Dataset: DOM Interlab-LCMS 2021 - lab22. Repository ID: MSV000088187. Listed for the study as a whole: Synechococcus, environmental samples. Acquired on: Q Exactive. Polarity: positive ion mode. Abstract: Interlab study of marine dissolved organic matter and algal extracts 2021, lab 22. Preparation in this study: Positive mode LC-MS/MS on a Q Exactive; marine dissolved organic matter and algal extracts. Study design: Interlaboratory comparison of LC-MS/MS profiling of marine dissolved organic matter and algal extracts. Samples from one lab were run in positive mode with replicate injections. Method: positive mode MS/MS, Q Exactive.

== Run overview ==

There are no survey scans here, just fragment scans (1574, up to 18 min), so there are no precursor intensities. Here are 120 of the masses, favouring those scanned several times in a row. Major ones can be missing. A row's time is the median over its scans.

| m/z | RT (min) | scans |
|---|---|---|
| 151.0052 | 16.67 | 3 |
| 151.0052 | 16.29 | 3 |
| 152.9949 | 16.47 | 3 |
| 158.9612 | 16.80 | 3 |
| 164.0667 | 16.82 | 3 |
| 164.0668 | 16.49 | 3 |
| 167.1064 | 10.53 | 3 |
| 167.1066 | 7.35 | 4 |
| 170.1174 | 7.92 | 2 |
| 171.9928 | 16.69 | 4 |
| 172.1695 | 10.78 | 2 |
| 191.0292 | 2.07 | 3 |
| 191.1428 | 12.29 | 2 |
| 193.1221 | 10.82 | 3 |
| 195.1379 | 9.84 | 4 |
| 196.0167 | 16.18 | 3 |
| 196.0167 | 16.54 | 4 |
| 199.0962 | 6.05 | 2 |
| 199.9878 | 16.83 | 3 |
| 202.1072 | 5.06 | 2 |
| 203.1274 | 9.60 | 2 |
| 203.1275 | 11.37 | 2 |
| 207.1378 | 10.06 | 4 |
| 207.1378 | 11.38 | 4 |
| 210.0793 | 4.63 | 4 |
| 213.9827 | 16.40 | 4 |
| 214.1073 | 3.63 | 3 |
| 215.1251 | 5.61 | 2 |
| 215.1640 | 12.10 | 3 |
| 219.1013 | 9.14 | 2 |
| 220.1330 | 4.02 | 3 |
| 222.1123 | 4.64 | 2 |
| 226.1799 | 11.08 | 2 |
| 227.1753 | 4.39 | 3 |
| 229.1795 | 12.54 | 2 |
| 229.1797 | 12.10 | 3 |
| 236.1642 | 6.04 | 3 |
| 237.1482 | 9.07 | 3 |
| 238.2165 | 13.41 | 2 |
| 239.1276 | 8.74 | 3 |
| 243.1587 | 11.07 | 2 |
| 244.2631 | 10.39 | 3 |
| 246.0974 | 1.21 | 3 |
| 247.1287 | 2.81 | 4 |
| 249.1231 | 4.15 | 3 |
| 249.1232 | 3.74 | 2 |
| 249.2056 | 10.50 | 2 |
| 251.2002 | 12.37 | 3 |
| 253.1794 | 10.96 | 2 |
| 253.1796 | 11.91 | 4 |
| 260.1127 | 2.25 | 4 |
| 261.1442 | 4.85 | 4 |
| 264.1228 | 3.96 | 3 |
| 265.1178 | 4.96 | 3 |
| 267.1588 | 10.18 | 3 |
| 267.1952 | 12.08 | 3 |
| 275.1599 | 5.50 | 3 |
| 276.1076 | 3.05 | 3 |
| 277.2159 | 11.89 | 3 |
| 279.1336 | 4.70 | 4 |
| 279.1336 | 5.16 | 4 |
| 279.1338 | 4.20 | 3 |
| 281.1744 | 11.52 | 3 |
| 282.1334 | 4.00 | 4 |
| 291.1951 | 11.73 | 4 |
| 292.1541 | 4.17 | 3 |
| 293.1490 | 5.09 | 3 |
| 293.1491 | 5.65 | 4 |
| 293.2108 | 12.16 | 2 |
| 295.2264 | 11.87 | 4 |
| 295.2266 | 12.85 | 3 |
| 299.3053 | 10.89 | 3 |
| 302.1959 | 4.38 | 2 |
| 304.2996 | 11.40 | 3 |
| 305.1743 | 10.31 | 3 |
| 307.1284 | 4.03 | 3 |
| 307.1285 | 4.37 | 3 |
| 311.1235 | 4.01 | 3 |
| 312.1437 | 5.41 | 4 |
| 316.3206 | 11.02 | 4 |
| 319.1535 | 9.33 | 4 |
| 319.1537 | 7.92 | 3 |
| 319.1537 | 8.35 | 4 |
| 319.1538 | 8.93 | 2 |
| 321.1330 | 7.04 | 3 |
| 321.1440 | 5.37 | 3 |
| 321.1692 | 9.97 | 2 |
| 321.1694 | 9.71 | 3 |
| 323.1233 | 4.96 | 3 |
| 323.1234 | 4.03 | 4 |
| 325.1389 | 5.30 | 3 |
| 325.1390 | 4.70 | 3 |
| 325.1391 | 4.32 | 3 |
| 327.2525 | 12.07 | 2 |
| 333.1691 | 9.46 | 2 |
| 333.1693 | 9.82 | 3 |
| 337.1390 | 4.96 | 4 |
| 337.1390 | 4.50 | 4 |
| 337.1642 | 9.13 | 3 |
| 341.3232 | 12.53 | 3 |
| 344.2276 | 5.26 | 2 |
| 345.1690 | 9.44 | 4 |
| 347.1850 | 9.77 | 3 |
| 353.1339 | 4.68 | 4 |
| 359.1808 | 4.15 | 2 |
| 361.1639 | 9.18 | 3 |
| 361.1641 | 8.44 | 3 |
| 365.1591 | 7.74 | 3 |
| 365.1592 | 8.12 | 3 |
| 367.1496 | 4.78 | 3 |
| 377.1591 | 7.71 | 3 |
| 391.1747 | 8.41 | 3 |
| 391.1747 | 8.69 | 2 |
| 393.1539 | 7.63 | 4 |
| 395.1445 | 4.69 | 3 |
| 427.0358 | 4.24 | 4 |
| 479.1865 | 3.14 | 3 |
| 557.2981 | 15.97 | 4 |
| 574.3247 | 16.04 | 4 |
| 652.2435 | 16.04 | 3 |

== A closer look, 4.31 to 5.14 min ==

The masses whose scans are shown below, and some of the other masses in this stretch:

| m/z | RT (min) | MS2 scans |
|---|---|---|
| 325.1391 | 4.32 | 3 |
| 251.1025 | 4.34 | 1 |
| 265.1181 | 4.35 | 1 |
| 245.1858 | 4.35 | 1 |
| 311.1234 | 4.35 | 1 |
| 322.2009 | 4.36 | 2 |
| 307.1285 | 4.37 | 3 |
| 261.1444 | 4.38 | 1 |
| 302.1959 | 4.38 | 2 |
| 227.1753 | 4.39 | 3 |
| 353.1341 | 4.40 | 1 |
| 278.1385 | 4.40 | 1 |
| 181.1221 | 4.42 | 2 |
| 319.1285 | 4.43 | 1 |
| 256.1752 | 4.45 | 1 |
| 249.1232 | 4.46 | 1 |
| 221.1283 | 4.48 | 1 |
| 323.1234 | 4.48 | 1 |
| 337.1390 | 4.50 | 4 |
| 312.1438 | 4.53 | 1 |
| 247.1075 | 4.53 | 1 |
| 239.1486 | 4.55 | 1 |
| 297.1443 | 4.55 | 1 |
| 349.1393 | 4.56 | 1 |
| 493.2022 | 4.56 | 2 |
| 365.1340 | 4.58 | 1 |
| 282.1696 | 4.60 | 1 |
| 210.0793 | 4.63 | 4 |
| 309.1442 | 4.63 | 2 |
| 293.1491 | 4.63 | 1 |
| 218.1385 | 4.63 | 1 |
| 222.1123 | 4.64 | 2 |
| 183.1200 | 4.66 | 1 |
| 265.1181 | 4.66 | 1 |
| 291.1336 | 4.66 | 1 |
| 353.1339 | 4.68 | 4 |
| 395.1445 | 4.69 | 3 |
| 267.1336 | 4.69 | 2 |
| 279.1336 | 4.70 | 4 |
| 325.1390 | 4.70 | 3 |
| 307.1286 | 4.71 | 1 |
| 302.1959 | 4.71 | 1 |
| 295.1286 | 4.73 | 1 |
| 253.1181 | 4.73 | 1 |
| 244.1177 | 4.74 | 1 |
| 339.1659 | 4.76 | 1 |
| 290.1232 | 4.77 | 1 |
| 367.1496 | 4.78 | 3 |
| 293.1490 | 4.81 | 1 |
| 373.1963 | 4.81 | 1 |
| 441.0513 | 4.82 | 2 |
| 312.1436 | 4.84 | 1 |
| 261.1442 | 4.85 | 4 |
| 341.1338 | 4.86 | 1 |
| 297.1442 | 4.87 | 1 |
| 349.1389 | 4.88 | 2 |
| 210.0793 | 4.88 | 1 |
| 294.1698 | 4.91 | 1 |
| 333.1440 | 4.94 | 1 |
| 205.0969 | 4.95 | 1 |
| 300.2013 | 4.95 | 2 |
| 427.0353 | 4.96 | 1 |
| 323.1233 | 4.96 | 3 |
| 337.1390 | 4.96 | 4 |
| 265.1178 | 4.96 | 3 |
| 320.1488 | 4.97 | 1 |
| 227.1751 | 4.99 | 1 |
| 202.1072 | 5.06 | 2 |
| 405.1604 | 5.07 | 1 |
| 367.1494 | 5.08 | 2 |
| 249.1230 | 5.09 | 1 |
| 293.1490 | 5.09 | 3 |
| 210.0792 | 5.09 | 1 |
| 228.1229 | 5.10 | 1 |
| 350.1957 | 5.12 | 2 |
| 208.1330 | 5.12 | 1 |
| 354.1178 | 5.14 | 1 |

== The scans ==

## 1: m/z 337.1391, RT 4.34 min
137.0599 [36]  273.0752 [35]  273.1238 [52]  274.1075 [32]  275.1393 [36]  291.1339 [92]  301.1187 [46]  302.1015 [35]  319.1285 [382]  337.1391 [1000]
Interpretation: Ion formula C16H21N2O6+; adduct and structure open. Estimated probability 0.96.
Chance of each structure for C16H20N2O6 [M+H]+: 0.17 Pyriferine C, COc1ccc(C)c(C(=O)C2(C)N=C(O)CCC(N)C(=O)O2)c1O | 0.83 something else
Peak formulas, by exact mass: 137.0599 C8H9O2+ | 273.0752 C15H13O5+ | 273.1238 C15H17N2O3+ | 274.1075 C15H16NO4+ | 275.1393 C15H19N2O3+ | 291.1339 C15H19N2O4+ | 301.1187 C16H17N2O4+ | 302.1015 C16H16NO5+ | 319.1285 C16H19N2O5+ | 337.1391 precursor

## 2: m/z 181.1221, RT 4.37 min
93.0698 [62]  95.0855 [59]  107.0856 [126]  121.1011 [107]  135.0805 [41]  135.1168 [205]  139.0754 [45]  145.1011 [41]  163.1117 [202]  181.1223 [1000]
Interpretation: C11H16O2, seen as [M+H]+. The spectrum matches Dihydroactinidiolide, CC1(C)CCCC2(C)OC(=O)C=C12 (MSI level 2).
Peak formulas, by exact mass: 93.0698 C7H9+ | 95.0855 C7H11+ | 107.0856 C8H11+ | 121.1011 C9H13+ | 135.1168 C10H15+ | 139.0754 C8H11O2+ | 145.1011 C11H13+ | 163.1117 C11H15O+ | 181.1223 precursor

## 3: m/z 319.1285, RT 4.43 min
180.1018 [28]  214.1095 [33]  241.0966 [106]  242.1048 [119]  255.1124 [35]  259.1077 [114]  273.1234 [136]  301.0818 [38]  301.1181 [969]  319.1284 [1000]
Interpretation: Ion formula C16H19N2O5+; adduct and structure open. Estimated probability 1.00.
Peak formulas, by exact mass: 241.0966 C14H13N2O2+ | 242.1048 C14H14N2O2+• | 259.1077 C14H15N2O3+ | 273.1234 C15H17N2O3+ | 301.1181 C16H17N2O4+ | 319.1284 precursor

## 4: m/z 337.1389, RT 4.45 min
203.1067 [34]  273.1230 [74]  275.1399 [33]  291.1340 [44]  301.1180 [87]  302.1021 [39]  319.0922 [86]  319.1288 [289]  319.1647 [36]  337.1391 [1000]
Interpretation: Ion formula probably C16H21N2O6+. Estimated probability 0.85.
Peak formulas, by exact mass: 203.1067 C13H15O2+ | 273.1230 C15H17N2O3+ | 275.1399 C15H19N2O3+ | 291.1340 C15H19N2O4+ | 301.1180 C16H17N2O4+ | 302.1021 C16H16NO5+ | 319.1288 C16H19N2O5+ | 337.1391 precursor

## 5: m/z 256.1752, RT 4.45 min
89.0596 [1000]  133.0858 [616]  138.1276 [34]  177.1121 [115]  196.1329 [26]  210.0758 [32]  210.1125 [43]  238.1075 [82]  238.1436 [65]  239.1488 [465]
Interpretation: [M+NH4]+ of C10H22O6, probably pentaethylene glycol, OCCOCCOCCOCCOCCO. Estimated probability 0.90. Likely class: Organooxygen compounds.
Chance of each structure for C10H22O6 [M+NH4]+: 0.90 pentaethylene glycol, OCCOCCOCCOCCOCCO | 0.10 something else
Peak formulas, by exact mass: 89.0596 C4H9O2+ | 133.0858 C6H13O3+ | 177.1121 C8H17O4+ | 239.1488 C10H23O6+

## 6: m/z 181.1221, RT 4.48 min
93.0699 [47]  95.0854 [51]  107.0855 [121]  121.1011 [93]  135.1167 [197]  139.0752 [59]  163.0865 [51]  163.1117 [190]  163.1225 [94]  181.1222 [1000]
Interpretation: [M+H]+ of C11H16O2; best candidate, uncertain: Dihydroactinidiolide, CC1(C)CCCC2(C)OC(=O)C=C12. Estimated probability 0.67. Likely class: Benzofurans.
Chance of each structure for C11H16O2 [M+H]+: 0.67 Dihydroactinidiolide, CC1(C)CCCC2(C)OC(=O)C=C12 | 0.33 something else
Peak formulas, by exact mass: 93.0699 C7H9+ | 95.0854 C7H11+ | 107.0855 C8H11+ | 121.1011 C9H13+ | 135.1167 C10H15+ | 139.0752 C8H11O2+ | 163.1117 C11H15O+ | 181.1222 precursor

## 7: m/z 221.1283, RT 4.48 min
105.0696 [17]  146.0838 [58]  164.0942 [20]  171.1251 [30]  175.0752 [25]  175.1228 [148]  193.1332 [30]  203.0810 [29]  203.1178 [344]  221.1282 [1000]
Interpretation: Likely formula C12H16N2O2 ([M+H]+, ion C12H17N2O2+). Estimated probability 0.75.
Peak formulas, by exact mass: 105.0696 C8H9+ | 146.0838 C9H10N2+• | 175.0752 C11H11O2+ | 175.1228 C11H15N2+ | 193.1332 C11H17N2O+ | 203.1178 C12H15N2O+ | 221.1282 precursor

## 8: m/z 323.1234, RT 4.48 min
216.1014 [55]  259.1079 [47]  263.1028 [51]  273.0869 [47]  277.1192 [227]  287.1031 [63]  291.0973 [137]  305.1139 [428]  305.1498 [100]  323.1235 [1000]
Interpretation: Ion formula C15H19N2O6+; adduct and structure open. Estimated probability 0.96.
Peak formulas, by exact mass: 216.1014 C13H14NO2+ | 259.1079 C14H15N2O3+ | 263.1028 C13H15N2O4+ | 273.0869 C14H13N2O4+ | 287.1031 C15H15N2O4+ | 291.0973 C14H15N2O5+ | 305.1139 C15H17N2O5+ | 323.1235 precursor

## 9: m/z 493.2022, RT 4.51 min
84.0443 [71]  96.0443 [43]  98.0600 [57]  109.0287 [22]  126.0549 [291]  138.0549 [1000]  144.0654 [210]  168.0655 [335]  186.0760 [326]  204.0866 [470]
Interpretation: Ion formula C20H33N2O12+; adduct and structure open. Estimated probability 1.00.
Peak formulas, by exact mass: 84.0443 C4H6NO+ | 96.0443 C5H6NO+ | 98.0600 C5H8NO+ | 126.0549 C6H8NO2+ | 138.0549 C7H8NO2+ | 144.0654 C6H10NO3+ | 168.0655 C8H10NO3+ | 186.0760 C8H12NO4+ | 204.0866 C8H14NO5+

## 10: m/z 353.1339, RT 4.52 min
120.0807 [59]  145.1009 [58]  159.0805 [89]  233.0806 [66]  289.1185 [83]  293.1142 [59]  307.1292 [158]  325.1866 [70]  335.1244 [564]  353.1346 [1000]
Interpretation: Likely formula C16H20N2O7 ([M+H]+, ion C16H21N2O7+). Estimated probability 0.72.
Peak formulas, by exact mass: 120.0807 C8H10N+ | 145.1009 C11H13+ | 159.0805 C11H11O+ | 233.0806 C13H13O4+ | 289.1185 C15H17N2O4+ | 307.1292 C15H19N2O5+ | 335.1244 C16H19N2O6+ | 353.1346 precursor

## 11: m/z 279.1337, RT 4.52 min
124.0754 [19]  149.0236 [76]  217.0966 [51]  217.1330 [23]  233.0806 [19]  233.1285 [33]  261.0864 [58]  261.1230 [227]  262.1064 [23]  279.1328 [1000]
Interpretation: Ion formula probably C14H19N2O4+. Estimated probability 0.83.
Peak formulas, by exact mass: 124.0754 C7H10NO+ | 149.0236 C8H5O3+ | 217.0966 C12H13N2O2+ | 217.1330 C13H17N2O+ | 233.0806 C13H13O4+ | 233.1285 C13H17N2O2+ | 261.1230 C14H17N2O3+ | 262.1064 C14H16NO4+ | 279.1328 precursor

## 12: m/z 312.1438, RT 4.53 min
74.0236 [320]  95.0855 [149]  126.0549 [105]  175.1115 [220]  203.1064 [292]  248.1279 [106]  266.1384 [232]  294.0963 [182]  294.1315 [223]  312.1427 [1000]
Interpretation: Likely formula C15H21NO6 ([M+H]+, ion C15H22NO6+). Estimated probability 0.93.
Chance of each structure for C15H21NO6 [M+H]+: 0.28 Domoic acid, CC(=CC=CC(C)C(=O)O)C1CNC(C(=O)O)C1CC(=O)O | 0.72 something else
Peak formulas, by exact mass: 74.0236 C2H4NO2+ | 95.0855 C7H11+ | 126.0549 C6H8NO2+ | 175.1115 C12H15O+ | 203.1064 C13H15O2+ | 248.1279 C14H18NO3+ | 266.1384 C14H20NO4+ | 312.1427 precursor

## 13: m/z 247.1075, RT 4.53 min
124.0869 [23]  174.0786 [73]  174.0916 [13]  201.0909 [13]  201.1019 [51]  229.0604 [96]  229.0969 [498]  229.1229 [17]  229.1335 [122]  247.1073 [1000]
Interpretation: Likely formula C13H14N2O3 ([M+H]+, ion C13H15N2O3+). Estimated probability 0.91.
Peak formulas, by exact mass: 174.0786 C10H10N2O+• | 201.1019 C12H13N2O+ | 229.0969 C13H13N2O2+ | 247.1073 precursor

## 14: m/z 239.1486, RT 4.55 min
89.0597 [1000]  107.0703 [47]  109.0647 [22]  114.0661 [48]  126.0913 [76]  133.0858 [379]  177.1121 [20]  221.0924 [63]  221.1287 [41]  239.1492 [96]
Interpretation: Likely formula C10H22O6 ([M+H]+, ion C10H23O6+). Estimated probability 0.99.
Chance of each structure for C10H22O6 [M+H]+: 0.43 pentaethylene glycol, OCCOCCOCCOCCOCCO | 0.57 something else
Peak formulas, by exact mass: 89.0597 C4H9O2+ | 107.0703 C4H11O3+ | 133.0858 C6H13O3+ | 239.1492 precursor

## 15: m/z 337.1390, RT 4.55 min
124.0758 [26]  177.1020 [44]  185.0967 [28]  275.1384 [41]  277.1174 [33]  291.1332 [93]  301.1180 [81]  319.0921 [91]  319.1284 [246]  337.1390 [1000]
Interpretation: Likely formula C16H20N2O6 ([M+H]+, ion C16H21N2O6+). Estimated probability 0.86.
Peak formulas, by exact mass: 124.0758 C7H10NO+ | 177.1020 C10H13N2O+ | 185.0967 C13H13O+ | 275.1384 C15H19N2O3+ | 277.1174 C14H17N2O4+ | 291.1332 C15H19N2O4+ | 301.1180 C16H17N2O4+ | 319.1284 C16H19N2O5+ | 337.1390 precursor

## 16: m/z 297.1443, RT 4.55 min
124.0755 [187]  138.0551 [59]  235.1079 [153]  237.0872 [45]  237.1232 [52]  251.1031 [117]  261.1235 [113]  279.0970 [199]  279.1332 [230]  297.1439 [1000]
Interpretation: Ion formula C14H21N2O5+; adduct and structure open. Estimated probability 0.94.
Peak formulas, by exact mass: 124.0755 C7H10NO+ | 138.0551 C7H8NO2+ | 235.1079 C12H15N2O3+ | 237.0872 C11H13N2O4+ | 237.1232 C12H17N2O3+ | 251.1031 C12H15N2O4+ | 261.1235 C14H17N2O3+ | 279.1332 C14H19N2O4+ | 297.1439 precursor

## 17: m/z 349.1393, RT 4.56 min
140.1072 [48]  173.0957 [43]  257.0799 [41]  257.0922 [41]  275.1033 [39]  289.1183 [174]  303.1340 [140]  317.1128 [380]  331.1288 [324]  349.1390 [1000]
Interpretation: Ion formula probably C17H21N2O6+. Estimated probability 0.79.
Chance of each structure for C17H20N2O6 [M+H]+: 0.07 O=C(O)CCCC(NC(Cc1c[nH]c2ccccc12)C(=O)O)C(=O)O | 0.03 CC(=O)OC(C)C(NC(Cc1c[nH]c2ccccc12)C(=O)O)C(=O)O | 0.90 something else
Peak formulas, by exact mass: 140.1072 C8H14NO+ | 173.0957 C12H13O+ | 257.0799 C15H13O4+ | 257.0922 C14H13N2O3+ | 275.1033 C14H15N2O4+ | 289.1183 C15H17N2O4+ | 303.1340 C16H19N2O4+ | 317.1128 C16H17N2O5+ | 331.1288 C17H19N2O5+ | 349.1390 precursor

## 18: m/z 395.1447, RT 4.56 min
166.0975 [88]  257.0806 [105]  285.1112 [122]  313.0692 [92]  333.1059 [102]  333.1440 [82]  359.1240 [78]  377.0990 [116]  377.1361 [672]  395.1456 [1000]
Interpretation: Mass differences fit 2 H2O to 359.1240. Fragments with one fitting formula: 166.0975 C8H12N3O+. Formula: undetermined. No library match.

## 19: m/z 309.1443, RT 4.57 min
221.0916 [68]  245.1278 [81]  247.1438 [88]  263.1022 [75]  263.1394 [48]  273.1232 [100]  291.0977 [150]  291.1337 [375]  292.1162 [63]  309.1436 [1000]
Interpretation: Ion formula C15H21N2O5+; adduct and structure open. Estimated probability 0.98.
Peak formulas, by exact mass: 221.0916 C11H13N2O3+ | 245.1278 C14H17N2O2+ | 247.1438 C14H19N2O2+ | 263.1022 C13H15N2O4+ | 263.1394 C14H19N2O3+ | 273.1232 C15H17N2O3+ | 291.1337 C15H19N2O4+ | 309.1436 precursor

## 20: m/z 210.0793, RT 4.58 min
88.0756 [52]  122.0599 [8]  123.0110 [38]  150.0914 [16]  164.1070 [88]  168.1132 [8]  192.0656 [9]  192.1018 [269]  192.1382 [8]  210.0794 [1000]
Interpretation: Ion formula probably C7H16NO4S+. The call may need more than this one scan.

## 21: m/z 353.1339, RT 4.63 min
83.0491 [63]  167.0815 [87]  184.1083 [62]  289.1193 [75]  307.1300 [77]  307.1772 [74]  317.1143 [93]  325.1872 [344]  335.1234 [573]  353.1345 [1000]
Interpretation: Ion formula probably C16H21N2O7+. This scan alone may not settle the call. Estimated probability 0.89.
Peak formulas, by exact mass: 83.0491 C5H7O+ | 167.0815 C8H11N2O2+ | 335.1234 C16H19N2O6+ | 353.1345 precursor

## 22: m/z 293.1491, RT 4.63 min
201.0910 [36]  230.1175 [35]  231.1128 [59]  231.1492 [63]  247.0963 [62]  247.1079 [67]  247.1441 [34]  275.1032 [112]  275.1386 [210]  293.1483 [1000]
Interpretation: Likely formula C15H20N2O4 ([M+H]+, ion C15H21N2O4+). Estimated probability 0.72.
Chance of each structure for C15H20N2O4 [M+H]+: 0.42 Epiderstatin, CC1CC(C)C(O)=NC1=CC(=O)CC1CC(=O)N=C(O)C1 | 0.05 CC1CC(C)C(O)=C(C(=N)CC2CC(=O)NC(=O)C2)C1=O | 0.53 something else
Peak formulas, by exact mass: 201.0910 C13H13O2+ | 230.1175 C14H16NO2+ | 231.1128 C13H15N2O2+ | 231.1492 C14H19N2O+ | 247.0963 C14H15O4+ | 247.1079 C13H15N2O3+ | 247.1441 C14H19N2O2+ | 275.1386 C15H19N2O3+ | 293.1483 precursor

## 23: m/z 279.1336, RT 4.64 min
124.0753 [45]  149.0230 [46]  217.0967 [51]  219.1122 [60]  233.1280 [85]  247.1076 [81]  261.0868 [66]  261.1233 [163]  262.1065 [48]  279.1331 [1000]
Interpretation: Ion formula C14H19N2O4+; adduct and structure open. May be an in-source fragment. Estimated probability 0.95.
Peak formulas, by exact mass: 124.0753 C7H10NO+ | 149.0230 C8H5O3+ | 217.0967 C12H13N2O2+ | 219.1122 C12H15N2O2+ | 233.1280 C13H17N2O2+ | 247.1076 C13H15N2O3+ | 261.1233 C14H17N2O3+ | 262.1065 C14H16NO4+ | 279.1331 precursor

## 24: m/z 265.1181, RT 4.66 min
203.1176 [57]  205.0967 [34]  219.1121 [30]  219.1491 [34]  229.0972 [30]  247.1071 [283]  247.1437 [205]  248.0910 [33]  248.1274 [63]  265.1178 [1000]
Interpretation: Ion formula probably C13H17N2O4+. May be an in-source fragment. Estimated probability 0.75.
Peak formulas, by exact mass: 203.1176 C12H15N2O+ | 205.0967 C11H13N2O2+ | 219.1121 C12H15N2O2+ | 229.0972 C13H13N2O2+ | 247.1071 C13H15N2O3+ | 248.0910 C13H14NO4+ | 265.1178 precursor

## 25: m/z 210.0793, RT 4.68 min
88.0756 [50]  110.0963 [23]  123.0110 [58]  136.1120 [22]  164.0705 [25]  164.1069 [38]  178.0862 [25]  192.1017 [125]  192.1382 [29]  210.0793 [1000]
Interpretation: Ion formula probably C7H16NO4S+. The call may need more than this one scan.

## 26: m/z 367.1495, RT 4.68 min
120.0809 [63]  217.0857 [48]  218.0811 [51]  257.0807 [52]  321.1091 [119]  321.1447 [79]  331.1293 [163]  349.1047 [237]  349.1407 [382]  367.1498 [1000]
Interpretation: Likely formula C17H22N2O7 ([M+H]+, ion C17H23N2O7+). Estimated probability 0.84.
Peak formulas, by exact mass: 120.0809 C8H10N+ | 217.0857 C13H13O3+ | 218.0811 C12H12NO3+ | 257.0807 C15H13O4+ | 321.1447 C16H21N2O5+ | 331.1293 C17H19N2O5+ | 367.1498 precursor

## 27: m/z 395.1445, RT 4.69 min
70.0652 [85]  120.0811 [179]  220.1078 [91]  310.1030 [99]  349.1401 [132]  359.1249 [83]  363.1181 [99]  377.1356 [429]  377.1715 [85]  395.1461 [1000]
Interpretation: Mass differences fit CH4O to 363.1181, CH2O2 to 349.1401. Fragments with one fitting formula: 120.0811 C8H10N+, 70.0652 C4H8N+. Possible markers: 120.0811 (phenylalanine immonium), 70.0652 (proline immonium). Formula: undetermined. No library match.

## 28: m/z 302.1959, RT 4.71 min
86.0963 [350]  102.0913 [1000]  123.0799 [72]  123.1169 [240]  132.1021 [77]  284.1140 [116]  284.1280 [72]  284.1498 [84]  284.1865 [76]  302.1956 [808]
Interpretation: Likely formula C15H27NO5 ([M+H]+, ion C15H28NO5+). Estimated probability 0.83.
Peak formulas, by exact mass: 86.0963 C5H12N+ | 102.0913 C5H12NO+ | 123.0799 C8H11O+ | 123.1169 C9H15+ | 132.1021 C6H14NO2+ | 284.1865 C15H26NO4+ | 302.1956 precursor

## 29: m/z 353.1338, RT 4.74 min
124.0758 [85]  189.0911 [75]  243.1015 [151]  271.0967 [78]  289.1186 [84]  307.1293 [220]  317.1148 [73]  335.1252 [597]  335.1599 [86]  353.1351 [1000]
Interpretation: Ion formula C16H21N2O7+; adduct and structure open. Estimated probability 0.91.
Peak formulas, by exact mass: 124.0758 C7H10NO+ | 189.0911 C12H13O2+ | 243.1015 C15H15O3+ | 289.1186 C15H17N2O4+ | 307.1293 C15H19N2O5+ | 353.1351 precursor

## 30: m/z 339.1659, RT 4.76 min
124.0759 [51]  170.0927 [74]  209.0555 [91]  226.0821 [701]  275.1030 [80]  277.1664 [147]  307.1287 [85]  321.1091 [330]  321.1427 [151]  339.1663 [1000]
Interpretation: Ion formula probably C15H23N4O5+. This scan alone may not settle the call. Estimated probability 0.80.
Peak formulas, by exact mass: 124.0759 C7H10NO+ | 170.0927 C7H12N3O2+ | 209.0555 C9H9N2O4+ | 226.0821 C9H12N3O4+ | 275.1030 C14H15N2O4+ | 277.1664 C14H21N4O2+ | 339.1663 precursor

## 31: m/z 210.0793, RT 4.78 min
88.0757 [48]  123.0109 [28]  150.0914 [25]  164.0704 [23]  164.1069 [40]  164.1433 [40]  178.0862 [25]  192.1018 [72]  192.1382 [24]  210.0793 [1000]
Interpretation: Ion formula probably C7H16NO4S+. The call may need more than this one scan.

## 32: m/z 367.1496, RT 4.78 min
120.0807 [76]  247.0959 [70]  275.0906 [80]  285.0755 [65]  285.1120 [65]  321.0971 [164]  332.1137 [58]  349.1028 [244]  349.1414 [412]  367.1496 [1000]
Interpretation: Ion formula probably C17H23N2O7+. This scan alone may not settle the call.

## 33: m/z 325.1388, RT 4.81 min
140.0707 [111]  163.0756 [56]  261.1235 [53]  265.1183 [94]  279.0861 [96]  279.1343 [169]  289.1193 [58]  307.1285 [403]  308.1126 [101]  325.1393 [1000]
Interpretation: Likely formula C15H20N2O6 ([M+H]+, ion C15H21N2O6+). Estimated probability 0.84.
Peak formulas, by exact mass: 140.0707 C7H10NO2+ | 163.0756 C10H11O2+ | 261.1235 C14H17N2O3+ | 265.1183 C13H17N2O4+ | 279.0861 C14H15O6+ | 279.1343 C14H19N2O4+ | 307.1285 C15H19N2O5+ | 308.1126 C15H18NO6+ | 325.1393 precursor

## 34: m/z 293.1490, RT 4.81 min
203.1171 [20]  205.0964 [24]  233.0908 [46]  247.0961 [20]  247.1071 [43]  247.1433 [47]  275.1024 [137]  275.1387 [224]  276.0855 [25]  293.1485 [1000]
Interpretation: Likely formula C15H20N2O4 ([M+H]+, ion C15H21N2O4+). Estimated probability 0.84.
Peak formulas, by exact mass: 203.1171 C12H15N2O+ | 205.0964 C11H13N2O2+ | 247.0961 C14H15O4+ | 247.1071 C13H15N2O3+ | 247.1433 C14H19N2O2+ | 275.1387 C15H19N2O3+ | 293.1485 precursor

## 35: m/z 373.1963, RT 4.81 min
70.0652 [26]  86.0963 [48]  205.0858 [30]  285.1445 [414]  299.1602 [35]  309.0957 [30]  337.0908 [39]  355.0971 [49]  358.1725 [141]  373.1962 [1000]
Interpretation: Likely formula C17H28N2O7 ([M+H]+, ion C17H29N2O7+). This scan alone may not settle the call. Estimated probability 0.88.
Peak formulas, by exact mass: 70.0652 C4H8N+ | 86.0963 C5H12N+ | 205.0858 C12H13O3+ | 285.1445 C13H21N2O5+ | 299.1602 C14H23N2O5+ | 358.1725 C16H26N2O7+• | 373.1962 precursor

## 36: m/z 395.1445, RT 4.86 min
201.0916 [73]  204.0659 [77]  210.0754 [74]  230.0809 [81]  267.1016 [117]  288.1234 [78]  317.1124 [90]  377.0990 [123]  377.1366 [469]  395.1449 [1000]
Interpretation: Formula: undetermined. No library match.

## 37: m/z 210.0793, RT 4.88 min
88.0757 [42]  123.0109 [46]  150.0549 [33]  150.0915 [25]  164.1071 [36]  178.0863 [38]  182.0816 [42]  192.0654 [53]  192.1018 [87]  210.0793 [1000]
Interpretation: Ion formula probably C7H16NO4S+. The call may need more than this one scan.

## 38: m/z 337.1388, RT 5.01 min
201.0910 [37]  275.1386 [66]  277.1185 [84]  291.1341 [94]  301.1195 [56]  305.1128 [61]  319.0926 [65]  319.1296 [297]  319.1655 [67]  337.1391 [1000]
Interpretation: Ion formula C16H21N2O6+; adduct and structure open. This scan alone may not settle the call. Estimated probability 0.93.
Peak formulas, by exact mass: 201.0910 C13H13O2+ | 275.1386 C15H19N2O3+ | 277.1185 C14H17N2O4+ | 291.1341 C15H19N2O4+ | 305.1128 C15H17N2O5+ | 319.1296 C16H19N2O5+ | 337.1391 precursor

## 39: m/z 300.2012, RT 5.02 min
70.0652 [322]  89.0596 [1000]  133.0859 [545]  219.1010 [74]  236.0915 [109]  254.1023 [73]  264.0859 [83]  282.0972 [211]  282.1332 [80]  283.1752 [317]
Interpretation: Ion formula probably C12H30NO7+. Estimated probability 0.69.
Peak formulas, by exact mass: 70.0652 C4H8N+ | 89.0596 C4H9O2+ | 133.0859 C6H13O3+ | 283.1752 C12H27O7+

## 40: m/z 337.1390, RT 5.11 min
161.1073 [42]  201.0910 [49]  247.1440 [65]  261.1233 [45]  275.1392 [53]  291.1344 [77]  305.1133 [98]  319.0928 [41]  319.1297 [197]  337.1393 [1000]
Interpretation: Ion formula C16H21N2O6+; adduct and structure open. Estimated probability 0.95.
Peak formulas, by exact mass: 161.1073 C10H13N2+ | 201.0910 C13H13O2+ | 247.1440 C14H19N2O2+ | 261.1233 C14H17N2O3+ | 275.1392 C15H19N2O3+ | 291.1344 C15H19N2O4+ | 305.1133 C15H17N2O5+ | 337.1393 precursor

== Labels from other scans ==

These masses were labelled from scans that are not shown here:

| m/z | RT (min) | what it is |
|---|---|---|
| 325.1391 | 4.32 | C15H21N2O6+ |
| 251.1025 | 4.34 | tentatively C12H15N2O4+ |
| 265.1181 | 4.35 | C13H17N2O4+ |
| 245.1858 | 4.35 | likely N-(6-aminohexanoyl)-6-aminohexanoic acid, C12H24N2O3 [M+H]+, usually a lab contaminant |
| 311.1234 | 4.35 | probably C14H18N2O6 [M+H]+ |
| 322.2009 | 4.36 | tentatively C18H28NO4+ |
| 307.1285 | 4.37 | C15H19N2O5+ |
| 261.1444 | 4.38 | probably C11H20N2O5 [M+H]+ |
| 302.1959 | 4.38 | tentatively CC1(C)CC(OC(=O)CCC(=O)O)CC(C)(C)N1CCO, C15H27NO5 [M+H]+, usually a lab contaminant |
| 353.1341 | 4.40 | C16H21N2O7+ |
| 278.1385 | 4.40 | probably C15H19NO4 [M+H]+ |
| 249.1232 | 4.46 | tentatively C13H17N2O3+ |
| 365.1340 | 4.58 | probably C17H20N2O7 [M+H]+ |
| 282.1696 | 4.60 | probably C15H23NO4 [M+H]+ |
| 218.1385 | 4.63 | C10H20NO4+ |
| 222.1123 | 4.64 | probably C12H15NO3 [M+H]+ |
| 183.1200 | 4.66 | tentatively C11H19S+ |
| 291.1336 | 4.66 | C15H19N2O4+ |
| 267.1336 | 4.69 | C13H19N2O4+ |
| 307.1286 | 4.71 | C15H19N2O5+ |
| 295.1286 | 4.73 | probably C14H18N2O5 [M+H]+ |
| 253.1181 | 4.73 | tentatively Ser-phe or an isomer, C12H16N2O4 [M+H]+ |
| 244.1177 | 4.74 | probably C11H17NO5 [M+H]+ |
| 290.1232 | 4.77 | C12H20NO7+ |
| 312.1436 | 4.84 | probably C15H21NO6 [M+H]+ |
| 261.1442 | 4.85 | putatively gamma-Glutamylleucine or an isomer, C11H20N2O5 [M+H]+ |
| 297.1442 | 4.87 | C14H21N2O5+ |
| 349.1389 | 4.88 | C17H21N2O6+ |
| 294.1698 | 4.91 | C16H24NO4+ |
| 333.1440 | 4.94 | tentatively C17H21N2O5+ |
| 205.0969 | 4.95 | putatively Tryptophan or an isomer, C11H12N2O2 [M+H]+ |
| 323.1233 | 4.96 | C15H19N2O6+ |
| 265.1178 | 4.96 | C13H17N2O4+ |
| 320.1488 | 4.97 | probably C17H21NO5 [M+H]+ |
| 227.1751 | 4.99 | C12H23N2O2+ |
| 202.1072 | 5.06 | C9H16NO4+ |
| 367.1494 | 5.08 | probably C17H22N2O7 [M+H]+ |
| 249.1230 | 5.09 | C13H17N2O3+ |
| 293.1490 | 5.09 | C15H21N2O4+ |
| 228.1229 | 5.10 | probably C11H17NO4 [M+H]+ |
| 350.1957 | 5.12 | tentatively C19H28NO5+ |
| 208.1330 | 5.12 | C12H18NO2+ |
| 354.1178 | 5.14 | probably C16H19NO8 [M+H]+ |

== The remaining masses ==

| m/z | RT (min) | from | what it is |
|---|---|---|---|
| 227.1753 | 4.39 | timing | probably [M+H-H2O]+ of the molecule that gives 245.1858 (likely N-(6-aminohexanoyl)-6-aminohexanoic acid), usually a lab contaminant |
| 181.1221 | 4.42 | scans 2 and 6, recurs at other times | putatively Dihydroactinidiolide, C11H16O2 [M+H]+ (perhaps background, or a peak's tail) |
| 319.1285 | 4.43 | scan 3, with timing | probably [M+H-H2O]+ of the molecule that gives 337.1390 (C16H20N2O6) |
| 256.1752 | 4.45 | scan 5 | likely pentaethylene glycol, C10H22O6 [M+NH4]+, usually a lab contaminant |
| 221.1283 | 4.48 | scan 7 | probably C12H16N2O2 [M+H]+ |
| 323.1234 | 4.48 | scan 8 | C15H19N2O6+ |
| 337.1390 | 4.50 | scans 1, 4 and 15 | probably C16H20N2O6 [M+H]+ |
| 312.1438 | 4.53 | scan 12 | probably C15H21NO6 [M+H]+ |
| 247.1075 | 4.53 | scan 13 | probably C13H14N2O3 [M+H]+ |
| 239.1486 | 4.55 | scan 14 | probably C10H22O6 [M+H]+ |
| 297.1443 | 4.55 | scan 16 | C14H21N2O5+ |
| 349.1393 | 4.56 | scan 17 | tentatively C17H21N2O6+ |
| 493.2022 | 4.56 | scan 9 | C20H33N2O12+ |
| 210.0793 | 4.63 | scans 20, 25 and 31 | tentatively C7H16NO4S+ |
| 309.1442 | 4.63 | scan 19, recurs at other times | C15H21N2O5+ (perhaps background, or a peak's tail) |
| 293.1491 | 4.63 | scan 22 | probably C15H20N2O4 [M+H]+ |
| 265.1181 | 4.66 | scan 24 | tentatively C13H17N2O4+ |
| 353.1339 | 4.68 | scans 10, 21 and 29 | probably C16H20N2O7 [M+H]+ |
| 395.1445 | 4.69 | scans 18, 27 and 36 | not assigned |
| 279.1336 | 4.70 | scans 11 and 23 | tentatively C14H19N2O4+ |
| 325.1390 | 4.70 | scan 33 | probably C15H20N2O6 [M+H]+ |
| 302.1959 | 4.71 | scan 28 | probably C15H27NO5 [M+H]+ |
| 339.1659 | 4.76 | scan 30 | tentatively C15H23N4O5+ |
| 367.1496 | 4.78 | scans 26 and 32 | probably C17H22N2O7 [M+H]+ |
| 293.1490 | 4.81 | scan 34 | probably C15H20N2O4 [M+H]+ |
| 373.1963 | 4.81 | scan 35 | probably C17H28N2O7 [M+H]+ |
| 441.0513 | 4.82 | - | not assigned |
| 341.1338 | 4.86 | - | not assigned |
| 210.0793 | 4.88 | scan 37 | tentatively C7H16NO4S+ |
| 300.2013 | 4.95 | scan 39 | tentatively C12H30NO7+, in a PEG-type series, so probably a contaminant |
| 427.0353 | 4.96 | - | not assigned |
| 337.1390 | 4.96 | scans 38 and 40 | probably C16H21N2O6+ |
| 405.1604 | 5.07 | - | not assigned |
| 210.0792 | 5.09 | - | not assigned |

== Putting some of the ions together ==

- At 4.35 min, 2 masses probably come from one molecule, likely N-(6-aminohexanoyl)-6-aminohexanoic acid (C12H24N2O3), usually a lab contaminant: 245.1858 [M+H]+ and 227.1753 [M+H-H2O]+.
- At 4.50 min, 2 masses probably come from one molecule, C16H20N2O6: 337.1390 [M+H]+ and 319.1285 [M+H-H2O]+.